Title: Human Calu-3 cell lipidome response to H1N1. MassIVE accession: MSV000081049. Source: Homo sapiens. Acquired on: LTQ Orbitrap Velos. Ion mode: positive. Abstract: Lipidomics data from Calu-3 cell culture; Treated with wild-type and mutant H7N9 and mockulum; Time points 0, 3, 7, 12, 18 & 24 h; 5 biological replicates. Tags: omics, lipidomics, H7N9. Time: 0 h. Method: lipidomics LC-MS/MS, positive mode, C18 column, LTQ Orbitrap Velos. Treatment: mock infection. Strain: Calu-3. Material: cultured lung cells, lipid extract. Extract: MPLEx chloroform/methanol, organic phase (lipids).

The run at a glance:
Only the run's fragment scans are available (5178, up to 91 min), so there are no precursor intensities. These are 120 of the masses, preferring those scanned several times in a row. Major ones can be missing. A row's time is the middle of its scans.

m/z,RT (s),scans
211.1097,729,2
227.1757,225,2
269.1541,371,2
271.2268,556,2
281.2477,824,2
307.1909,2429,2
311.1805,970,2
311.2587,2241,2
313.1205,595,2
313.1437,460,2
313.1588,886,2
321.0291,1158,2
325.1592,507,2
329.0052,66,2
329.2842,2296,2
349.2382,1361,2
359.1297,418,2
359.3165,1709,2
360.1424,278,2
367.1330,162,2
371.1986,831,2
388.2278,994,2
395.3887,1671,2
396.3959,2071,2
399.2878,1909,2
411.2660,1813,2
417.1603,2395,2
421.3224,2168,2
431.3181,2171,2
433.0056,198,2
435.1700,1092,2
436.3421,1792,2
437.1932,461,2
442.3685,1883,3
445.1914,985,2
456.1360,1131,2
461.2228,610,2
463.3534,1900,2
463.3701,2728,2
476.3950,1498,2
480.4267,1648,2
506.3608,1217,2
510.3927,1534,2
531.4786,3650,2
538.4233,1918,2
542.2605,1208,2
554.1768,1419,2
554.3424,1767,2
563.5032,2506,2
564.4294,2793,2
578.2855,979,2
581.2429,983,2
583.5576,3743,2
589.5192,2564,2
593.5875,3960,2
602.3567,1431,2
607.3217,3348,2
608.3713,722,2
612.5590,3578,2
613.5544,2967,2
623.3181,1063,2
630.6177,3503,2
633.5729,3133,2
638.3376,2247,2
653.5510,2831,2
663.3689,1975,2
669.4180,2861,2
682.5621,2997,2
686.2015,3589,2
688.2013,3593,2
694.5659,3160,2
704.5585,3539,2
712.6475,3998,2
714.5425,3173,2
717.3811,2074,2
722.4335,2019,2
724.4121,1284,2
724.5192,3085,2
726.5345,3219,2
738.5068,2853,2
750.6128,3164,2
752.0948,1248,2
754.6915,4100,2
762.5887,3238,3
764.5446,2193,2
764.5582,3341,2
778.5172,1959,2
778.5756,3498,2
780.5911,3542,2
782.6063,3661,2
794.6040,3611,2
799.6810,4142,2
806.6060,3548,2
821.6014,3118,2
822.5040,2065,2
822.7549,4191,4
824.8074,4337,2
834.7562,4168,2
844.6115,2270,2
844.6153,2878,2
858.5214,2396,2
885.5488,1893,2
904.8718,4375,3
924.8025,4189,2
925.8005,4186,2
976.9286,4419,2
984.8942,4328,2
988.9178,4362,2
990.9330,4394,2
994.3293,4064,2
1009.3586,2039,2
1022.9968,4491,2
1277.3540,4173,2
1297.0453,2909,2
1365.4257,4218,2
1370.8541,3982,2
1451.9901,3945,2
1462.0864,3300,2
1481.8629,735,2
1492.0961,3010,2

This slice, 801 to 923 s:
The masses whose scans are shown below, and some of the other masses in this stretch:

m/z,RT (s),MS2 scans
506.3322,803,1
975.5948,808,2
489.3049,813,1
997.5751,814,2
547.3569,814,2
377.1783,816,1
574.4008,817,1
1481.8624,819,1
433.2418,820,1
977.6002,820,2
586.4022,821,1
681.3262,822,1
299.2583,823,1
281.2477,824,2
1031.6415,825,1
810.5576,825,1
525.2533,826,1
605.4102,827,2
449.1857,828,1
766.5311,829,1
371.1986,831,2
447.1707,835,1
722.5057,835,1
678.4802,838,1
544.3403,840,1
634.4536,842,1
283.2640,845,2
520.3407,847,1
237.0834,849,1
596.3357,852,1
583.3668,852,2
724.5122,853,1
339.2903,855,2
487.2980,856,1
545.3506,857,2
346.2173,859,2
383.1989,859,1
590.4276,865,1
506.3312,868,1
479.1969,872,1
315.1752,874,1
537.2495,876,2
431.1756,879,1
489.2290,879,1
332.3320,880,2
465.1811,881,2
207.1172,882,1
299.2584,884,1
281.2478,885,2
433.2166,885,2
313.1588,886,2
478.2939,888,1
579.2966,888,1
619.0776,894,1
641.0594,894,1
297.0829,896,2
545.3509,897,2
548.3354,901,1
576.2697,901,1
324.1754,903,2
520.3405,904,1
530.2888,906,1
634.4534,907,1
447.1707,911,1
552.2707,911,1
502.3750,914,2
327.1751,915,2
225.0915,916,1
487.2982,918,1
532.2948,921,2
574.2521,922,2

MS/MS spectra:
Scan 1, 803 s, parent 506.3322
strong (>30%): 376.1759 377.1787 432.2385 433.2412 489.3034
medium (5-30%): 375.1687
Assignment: No confident match or formula.

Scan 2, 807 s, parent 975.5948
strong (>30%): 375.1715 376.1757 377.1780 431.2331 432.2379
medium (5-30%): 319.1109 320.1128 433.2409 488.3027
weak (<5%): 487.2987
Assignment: Tentative composition C58H87O8P2+. What was isolated is the M+2 isotope of that ion.

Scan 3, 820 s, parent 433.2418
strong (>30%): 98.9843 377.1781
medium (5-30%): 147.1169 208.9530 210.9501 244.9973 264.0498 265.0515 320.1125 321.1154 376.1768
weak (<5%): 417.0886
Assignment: Mass differences fit C4H8 to 377.1781. By mass alone: 147.1169 C11H15+.

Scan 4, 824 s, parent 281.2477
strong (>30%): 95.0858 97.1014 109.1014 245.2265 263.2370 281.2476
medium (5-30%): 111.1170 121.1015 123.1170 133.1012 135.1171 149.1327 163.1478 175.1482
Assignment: Composition C18H33O2+; not identified further.
Peaks:
281.2476 C18H33O2+ precursor
263.2370 C18H31O+ (loss of H2O)
245.2265 C18H29+ (loss of 2 H2O)
163.1478 C12H19+
149.1327 C11H17+
135.1171 C10H15+
133.1012 C10H13+
123.1170 C9H15+
121.1015 C9H13+
111.1170 C8H15+
109.1014 C8H13+
97.1014 C7H13+
95.0858 C7H11+

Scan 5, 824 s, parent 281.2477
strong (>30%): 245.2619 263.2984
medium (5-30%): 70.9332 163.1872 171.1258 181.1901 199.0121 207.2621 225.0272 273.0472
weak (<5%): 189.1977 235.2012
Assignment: Composition C18H33O2+; not identified further. This scan alone may not settle the call. Much of the strong signal is not assigned to this ion.

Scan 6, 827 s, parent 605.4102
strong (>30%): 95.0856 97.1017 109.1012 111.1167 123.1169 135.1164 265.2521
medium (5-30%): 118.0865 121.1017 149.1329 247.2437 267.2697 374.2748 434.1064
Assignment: By mass alone: 149.1329 C11H17+, 135.1164 C10H15+, 123.1169 C9H15+, 121.1017 C9H13+, 118.0865 C5H12NO2+, 111.1167 C8H15+, 109.1012 C8H13+, 97.1017 C7H13+, 95.0856 C7H11+.

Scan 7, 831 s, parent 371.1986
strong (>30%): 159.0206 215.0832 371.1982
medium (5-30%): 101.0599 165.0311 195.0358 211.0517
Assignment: Reads as metal adduct ion.

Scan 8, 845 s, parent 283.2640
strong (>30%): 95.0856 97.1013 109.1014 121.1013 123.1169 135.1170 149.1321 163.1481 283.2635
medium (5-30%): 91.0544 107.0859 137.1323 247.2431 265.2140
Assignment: Composition C18H35O2+; not identified further.
Peaks:
283.2635 C18H35O2+ precursor
247.2431 C18H31+ (loss of 2 H2O)
149.1321 C11H17+
137.1323 C10H17+
135.1170 C10H15+
123.1169 C9H15+
121.1013 C9H13+
109.1014 C8H13+
107.0859 C8H11+
97.1013 C7H13+
95.0856 C7H11+
91.0544 C7H7+

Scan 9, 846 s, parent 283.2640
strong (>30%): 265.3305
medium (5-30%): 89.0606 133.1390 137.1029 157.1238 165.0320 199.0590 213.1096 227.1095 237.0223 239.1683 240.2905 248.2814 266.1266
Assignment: Composition C18H35O2+; not identified further. This scan alone may not settle the call. Much of the strong signal is not assigned to this ion.

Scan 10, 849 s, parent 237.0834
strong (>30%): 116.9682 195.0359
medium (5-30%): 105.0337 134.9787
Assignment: Reads as inorganic or metal-containing ion.

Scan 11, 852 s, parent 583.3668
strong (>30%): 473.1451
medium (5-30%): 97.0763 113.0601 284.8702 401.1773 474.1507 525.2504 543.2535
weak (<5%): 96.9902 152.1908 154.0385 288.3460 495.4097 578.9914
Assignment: By mass alone: 113.0601 C6H9O2+, 97.0763 C5H9N2+.

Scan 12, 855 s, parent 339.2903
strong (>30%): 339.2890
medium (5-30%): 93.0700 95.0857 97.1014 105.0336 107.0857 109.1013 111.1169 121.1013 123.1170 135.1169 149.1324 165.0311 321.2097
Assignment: Composition C21H39O3+; not identified further.
Peaks:
339.2890 C21H39O3+ precursor
149.1324 C11H17+
135.1169 C10H15+
123.1170 C9H15+
121.1013 C9H13+
111.1169 C8H15+
109.1013 C8H13+
107.0857 C8H11+
105.0336 C7H5O+
97.1014 C7H13+
95.0857 C7H11+
93.0700 C7H9+

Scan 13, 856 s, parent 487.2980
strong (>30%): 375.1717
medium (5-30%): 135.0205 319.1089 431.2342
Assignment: C29H44O4P+; most likely C29H43O4P as [M+H]+. No structure assigned. Likely class: Organic phosphoric acids and derivatives.
Structure candidates for C29H43O4P [M+H]+, most likely first:
CC(C)(C)c1cc2c(c(C(C)(C)C)c1)OP(=O)(O)Oc1c(cc(C(C)(C)C)cc1C(C)(C)C)C2: 48%
CC(C)(C)c1ccc2c(C(C)(C)C)c1Cc1c(C(C)(C)C)ccc(c1C(C)(C)C)OP(=O)(O)O2: 4%
COP1(=O)Oc2c(cc(C(C)(C)C)cc2C(C)(C)C)-c2cc(C(C)(C)C)cc(C(C)(C)C)c2O1: 4%
CC(C)(C)c1cc2c(c(C(C)(C)C)c1)Cc1c(cc(C(C)(C)C)cc1C(C)(C)C)OP(=O)(O)O2: 4%
none of these: 40%
Peaks:
431.2342 C25H36O4P+ (loss of C4H8)
375.1717 C21H28O4P+
319.1089 C17H20O4P+
135.0205 C4H8O3P+

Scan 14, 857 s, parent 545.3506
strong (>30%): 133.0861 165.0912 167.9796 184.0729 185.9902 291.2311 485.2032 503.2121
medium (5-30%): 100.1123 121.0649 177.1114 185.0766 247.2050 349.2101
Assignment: By mass alone: 133.0861 C6H13O3+, 121.0649 C8H9O+, 100.1123 C6H14N+.

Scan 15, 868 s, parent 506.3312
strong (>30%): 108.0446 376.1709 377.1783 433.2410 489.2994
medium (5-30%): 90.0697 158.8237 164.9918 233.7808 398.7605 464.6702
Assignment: Tentative composition C29H47NO4P+. What was isolated is the M+2 isotope of that ion.

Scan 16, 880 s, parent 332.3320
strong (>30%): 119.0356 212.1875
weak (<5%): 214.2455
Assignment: Composition C23H42N+; not identified further. This scan alone may not settle the call.

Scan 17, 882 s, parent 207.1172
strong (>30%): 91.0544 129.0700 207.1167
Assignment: Composition C16H15+; not identified further.
Peaks:
207.1167 C16H15+ precursor
129.0700 C10H9+ (loss of C6H6)
91.0544 C7H7+

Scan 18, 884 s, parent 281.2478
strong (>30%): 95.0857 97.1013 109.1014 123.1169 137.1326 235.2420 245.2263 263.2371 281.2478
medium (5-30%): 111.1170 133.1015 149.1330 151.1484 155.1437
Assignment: Composition C18H33O2+; not identified further.
Peaks:
281.2478 C18H33O2+ precursor
263.2371 C18H31O+ (loss of H2O)
245.2263 C18H29+ (loss of 2 H2O)
235.2420 C17H31+ (loss of CH2O2)
155.1437 C10H19O+
151.1484 C11H19+
149.1330 C11H17+
137.1326 C10H17+
133.1015 C10H13+
123.1169 C9H15+
111.1170 C8H15+
109.1014 C8H13+
97.1013 C7H13+
95.0857 C7H11+

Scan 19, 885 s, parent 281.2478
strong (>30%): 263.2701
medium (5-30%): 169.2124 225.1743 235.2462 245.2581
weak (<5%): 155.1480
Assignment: Composition C18H33O2+; not identified further. This scan alone may not settle the call. Much of the strong signal is not assigned to this ion.

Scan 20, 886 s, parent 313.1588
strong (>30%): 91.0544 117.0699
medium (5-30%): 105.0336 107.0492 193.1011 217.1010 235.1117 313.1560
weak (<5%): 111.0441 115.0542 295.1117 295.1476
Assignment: C23H21O+; most likely C23H20O as [M+H]+. No structure assigned.
Peaks:
313.1560 C23H21O+ precursor
295.1476 C23H19+ (loss of H2O)
235.1117 C17H15O+ (loss of C6H6)
217.1010 C17H13+ (loss of C6H8O)
193.1011 C15H13+
117.0699 C9H9+
115.0542 C9H7+
107.0492 C7H7O+
105.0336 C7H5O+
91.0544 C7H7+

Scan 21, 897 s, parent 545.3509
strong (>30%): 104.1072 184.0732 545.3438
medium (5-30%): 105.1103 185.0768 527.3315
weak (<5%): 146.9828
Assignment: Tentative composition C31H50N2O4P+. Another ion of the same compound would help confirm this.
Peaks:
184.0732 C5H15NO4P+
104.1072 C5H14NO+

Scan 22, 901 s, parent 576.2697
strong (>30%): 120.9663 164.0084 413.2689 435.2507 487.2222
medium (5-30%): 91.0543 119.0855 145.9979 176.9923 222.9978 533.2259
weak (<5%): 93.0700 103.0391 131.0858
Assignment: Mass differences fit C2H8NO4P to 435.2507. By mass alone: 119.0855 C9H11+, 91.0543 C7H7+.

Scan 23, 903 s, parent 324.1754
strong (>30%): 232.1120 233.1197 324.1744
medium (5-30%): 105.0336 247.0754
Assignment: C24H22N+; most likely C24H21N as [M+H]+. No structure assigned.
Peaks:
324.1744 C24H22N+ precursor
233.1197 C17H15N+•
232.1120 C17H14N+ (loss of C7H8)

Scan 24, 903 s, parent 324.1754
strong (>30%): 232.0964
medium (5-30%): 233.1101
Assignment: Composition C24H22N+; not identified further. This scan alone may not settle the call. Much of the strong signal is not assigned to this ion.

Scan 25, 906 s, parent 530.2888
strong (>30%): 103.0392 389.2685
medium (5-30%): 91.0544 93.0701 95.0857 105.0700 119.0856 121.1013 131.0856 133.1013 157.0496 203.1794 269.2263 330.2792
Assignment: C26H45NO8P+; most likely C26H44NO8P as [M+H]+. No structure assigned. Likely class: Glycerophospholipids.
Structure candidates for C26H44NO8P [M+H]+, most likely first:
CCCCCC=CCC=CCC=CCC=CCCCC(=O)OCC(COP(=O)(O)OCCN)OC=O (in silico): 7%
CCCCCC=CCC=CCC=CCC=CCCCC(=O)OC(COC=O)COP(=O)(O)OCCN (in silico): 6%
none of these: 87%
Peaks:
389.2685 C24H37O4+
330.2792 C22H36NO+
269.2263 C20H29+
203.1794 C15H23+
157.0496 C7H9O4+
133.1013 C10H13+
131.0856 C10H11+
121.1013 C9H13+
119.0856 C9H11+
105.0700 C8H9+
103.0392 C4H7O3+
95.0857 C7H11+
93.0701 C7H9+
91.0544 C7H7+

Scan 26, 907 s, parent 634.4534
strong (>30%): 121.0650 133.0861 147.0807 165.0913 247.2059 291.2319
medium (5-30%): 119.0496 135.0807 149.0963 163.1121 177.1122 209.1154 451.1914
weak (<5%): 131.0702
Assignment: Tentatively Nonoxynol-9, CCCCCCCCCc1ccc(OCCOCCOCCOCCOCCOCCOCCOCCOCCO)cc1 (C33H60O10, [M+NH4]+). Likely class: Phenol ethers.
Structure candidates for C33H60O10 [M+NH4]+, most likely first:
Nonoxynol-9, CCCCCCCCCc1ccc(OCCOCCOCCOCCOCCOCCOCCOCCOCCO)cc1: 51%
CCC(C)CCC(CC)c1ccc(OCCOCCOCCOCCOCCOCCOCCOCCOCCO)cc1: 7%
CCC(C)CC(C)(CC)c1ccc(OCCOCCOCCOCCOCCOCCOCCOCCOCCO)cc1: 6%
CCCCCCC(C)(C)c1ccc(OCCOCCOCCOCCOCCOCCOCCOCCOCCO)cc1: 5%
none of these: 31%
Peaks:
291.2319 C19H31O2+
247.2059 C17H27O+
177.1122 C8H17O4+
165.0913 C10H13O2+
163.1121 C11H15O+
149.0963 C10H13O+
147.0807 C10H11O+
135.0807 C9H11O+
133.0861 C6H13O3+
131.0702 C6H11O3+
121.0650 C8H9O+
119.0496 C8H7O+

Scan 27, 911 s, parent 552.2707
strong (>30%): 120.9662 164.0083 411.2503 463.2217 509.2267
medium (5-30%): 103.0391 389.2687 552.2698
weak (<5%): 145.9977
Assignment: Elutes with scan 25, and together they fit one molecule, C26H44NO8P, as [M+H]+ there and [M+Na]+ here. So this ion is probably C26H44NNaO8P+.
Structure candidates for C26H44NO8P [M+Na]+, most likely first:
CCCCCC=CCC=CCC=CCC=CCCCC(=O)OC(COC=O)COP(=O)(O)OCCN (in silico): 14%
CCCCCC=CCC=CCC=CCC=CCCCC(=O)OCC(COP(=O)(O)OCCN)OC=O (in silico): 6%
none of these: 80%
Peaks:
552.2698 C26H44NNaO8P+ precursor
509.2267 C24H39NaO8P+ (loss of C2H5N)
463.2217 C23H37NaO6P+ (loss of C3H7NO2)
411.2503 C24H36NaO4+
389.2687 C24H37O4+
164.0083 C2H8NNaO4P+
145.9977 C2H6NNaO3P+
103.0391 C4H7O3+

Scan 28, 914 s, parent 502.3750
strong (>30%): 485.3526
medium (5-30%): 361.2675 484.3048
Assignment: Tentative composition C27H52NO7+. This scan alone may not settle the call.

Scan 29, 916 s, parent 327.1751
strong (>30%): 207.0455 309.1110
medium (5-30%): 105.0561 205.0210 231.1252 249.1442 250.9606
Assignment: Tentative composition C24H23O+. This scan alone may not settle the call. Much of the strong signal is not assigned to this ion.

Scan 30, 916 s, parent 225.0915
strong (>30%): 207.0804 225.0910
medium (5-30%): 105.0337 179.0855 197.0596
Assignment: C15H13O2+; most likely C15H12O2 as [M+H]+. No structure assigned.
Peaks:
225.0910 C15H13O2+ precursor
207.0804 C15H11O+ (loss of H2O)
197.0596 C13H9O2+ (loss of C2H4)
179.0855 C14H11+ (loss of CH2O2)
105.0337 C7H5O+

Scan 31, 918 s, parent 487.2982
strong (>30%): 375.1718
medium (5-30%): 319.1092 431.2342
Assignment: C29H44O4P+; most likely C29H43O4P as [M+H]+. No structure assigned. Likely class: Organic phosphoric acids and derivatives.
Structure candidates for C29H43O4P [M+H]+, most likely first:
CC(C)(C)c1cc2c(c(C(C)(C)C)c1)OP(=O)(O)Oc1c(cc(C(C)(C)C)cc1C(C)(C)C)C2: 48%
CC(C)(C)c1ccc2c(C(C)(C)C)c1Cc1c(C(C)(C)C)ccc(c1C(C)(C)C)OP(=O)(O)O2: 4%
COP1(=O)Oc2c(cc(C(C)(C)C)cc2C(C)(C)C)-c2cc(C(C)(C)C)cc(C(C)(C)C)c2O1: 4%
CC(C)(C)c1cc2c(c(C(C)(C)C)c1)Cc1c(cc(C(C)(C)C)cc1C(C)(C)C)OP(=O)(O)O2: 4%
none of these: 40%
Peaks:
431.2342 C25H36O4P+ (loss of C4H8)
375.1718 C21H28O4P+
319.1092 C17H20O4P+

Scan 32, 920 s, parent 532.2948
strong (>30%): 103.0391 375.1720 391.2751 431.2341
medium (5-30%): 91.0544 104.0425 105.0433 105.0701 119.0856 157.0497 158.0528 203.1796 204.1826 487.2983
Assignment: Mass differences fit C2H8NO4P to 391.2751. By mass alone: 157.0497 C7H9O4+, 119.0856 C9H11+, 105.0701 C8H9+, 103.0391 C4H7O3+, 91.0544 C7H7+.

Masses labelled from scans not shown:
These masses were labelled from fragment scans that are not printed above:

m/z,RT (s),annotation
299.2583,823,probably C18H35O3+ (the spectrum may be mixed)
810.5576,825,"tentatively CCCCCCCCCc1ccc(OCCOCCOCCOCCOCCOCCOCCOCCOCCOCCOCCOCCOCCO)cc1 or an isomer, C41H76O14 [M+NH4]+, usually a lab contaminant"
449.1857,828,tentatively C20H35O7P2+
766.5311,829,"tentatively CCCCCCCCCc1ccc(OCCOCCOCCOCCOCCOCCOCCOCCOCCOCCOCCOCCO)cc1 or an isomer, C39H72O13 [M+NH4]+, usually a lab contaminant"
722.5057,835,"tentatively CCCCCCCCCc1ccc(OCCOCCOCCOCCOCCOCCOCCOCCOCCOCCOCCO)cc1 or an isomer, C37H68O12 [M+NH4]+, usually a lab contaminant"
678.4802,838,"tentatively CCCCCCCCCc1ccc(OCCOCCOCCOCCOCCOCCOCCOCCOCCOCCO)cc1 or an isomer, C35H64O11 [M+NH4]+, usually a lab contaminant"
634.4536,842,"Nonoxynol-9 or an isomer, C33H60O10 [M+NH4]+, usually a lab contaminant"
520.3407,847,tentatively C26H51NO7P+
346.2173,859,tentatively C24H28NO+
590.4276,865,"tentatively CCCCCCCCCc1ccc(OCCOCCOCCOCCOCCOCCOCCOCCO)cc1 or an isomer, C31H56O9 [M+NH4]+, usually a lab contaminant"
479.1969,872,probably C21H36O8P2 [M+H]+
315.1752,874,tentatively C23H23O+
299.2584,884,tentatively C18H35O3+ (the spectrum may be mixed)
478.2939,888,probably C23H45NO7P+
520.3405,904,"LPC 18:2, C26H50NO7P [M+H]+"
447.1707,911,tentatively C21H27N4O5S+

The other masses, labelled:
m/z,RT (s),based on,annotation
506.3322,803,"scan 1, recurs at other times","unknown (perhaps background, or a peak's tail)"
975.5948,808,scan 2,perhaps an isotope peak of C58H87O8P2+
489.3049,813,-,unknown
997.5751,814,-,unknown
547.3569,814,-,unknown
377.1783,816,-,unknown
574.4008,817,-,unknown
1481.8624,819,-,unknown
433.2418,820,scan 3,unknown
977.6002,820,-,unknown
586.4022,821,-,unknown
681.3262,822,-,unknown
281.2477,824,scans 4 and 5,C18H33O2+
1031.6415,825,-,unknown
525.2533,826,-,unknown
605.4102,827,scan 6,unknown
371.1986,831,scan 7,probably a metal adduct ion
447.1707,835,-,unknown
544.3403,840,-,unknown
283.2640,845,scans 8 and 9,C18H35O2+
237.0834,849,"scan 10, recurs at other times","probably an inorganic or metal-containing ion (perhaps background, or a peak's tail)"
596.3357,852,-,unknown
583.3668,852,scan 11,unknown
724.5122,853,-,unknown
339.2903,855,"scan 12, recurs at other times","C21H39O3+ (perhaps background, or a peak's tail)"
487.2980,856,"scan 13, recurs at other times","probably C29H43O4P [M+H]+ (perhaps background, or a peak's tail)"
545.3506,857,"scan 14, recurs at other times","unknown (perhaps background, or a peak's tail)"
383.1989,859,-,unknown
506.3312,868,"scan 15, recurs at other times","perhaps an isotope peak of C29H47NO4P+ (perhaps background, or a peak's tail)"
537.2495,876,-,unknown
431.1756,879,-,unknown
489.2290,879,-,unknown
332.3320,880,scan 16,probably C23H42N+
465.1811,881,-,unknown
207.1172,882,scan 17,C16H15+
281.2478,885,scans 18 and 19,C18H33O2+
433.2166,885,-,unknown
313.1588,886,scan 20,probably C23H20O [M+H]+
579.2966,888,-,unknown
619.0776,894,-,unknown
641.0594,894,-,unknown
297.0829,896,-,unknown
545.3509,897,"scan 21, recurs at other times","tentatively C31H50N2O4P+ (perhaps background, or a peak's tail)"
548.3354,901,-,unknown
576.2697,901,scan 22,unknown
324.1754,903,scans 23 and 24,probably C24H21N [M+H]+
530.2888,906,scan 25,probably C26H44NO8P [M+H]+
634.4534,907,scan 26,"tentatively Nonoxynol-9, C33H60O10 [M+NH4]+, usually a lab contaminant"
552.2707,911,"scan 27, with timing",probably [M+Na]+ of the molecule that gives 530.2888 (C26H44NO8P)
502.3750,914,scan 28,tentatively C27H52NO7+
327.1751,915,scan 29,tentatively C24H23O+ (the spectrum may be mixed)
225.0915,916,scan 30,probably C15H12O2 [M+H]+
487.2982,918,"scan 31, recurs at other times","probably C29H43O4P [M+H]+ (perhaps background, or a peak's tail)"
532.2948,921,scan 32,unknown
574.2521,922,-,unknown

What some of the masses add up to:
- At 906 s, 2 masses probably come from one molecule, C26H44NO8P: 530.2888 [M+H]+ and 552.2707 [M+Na]+.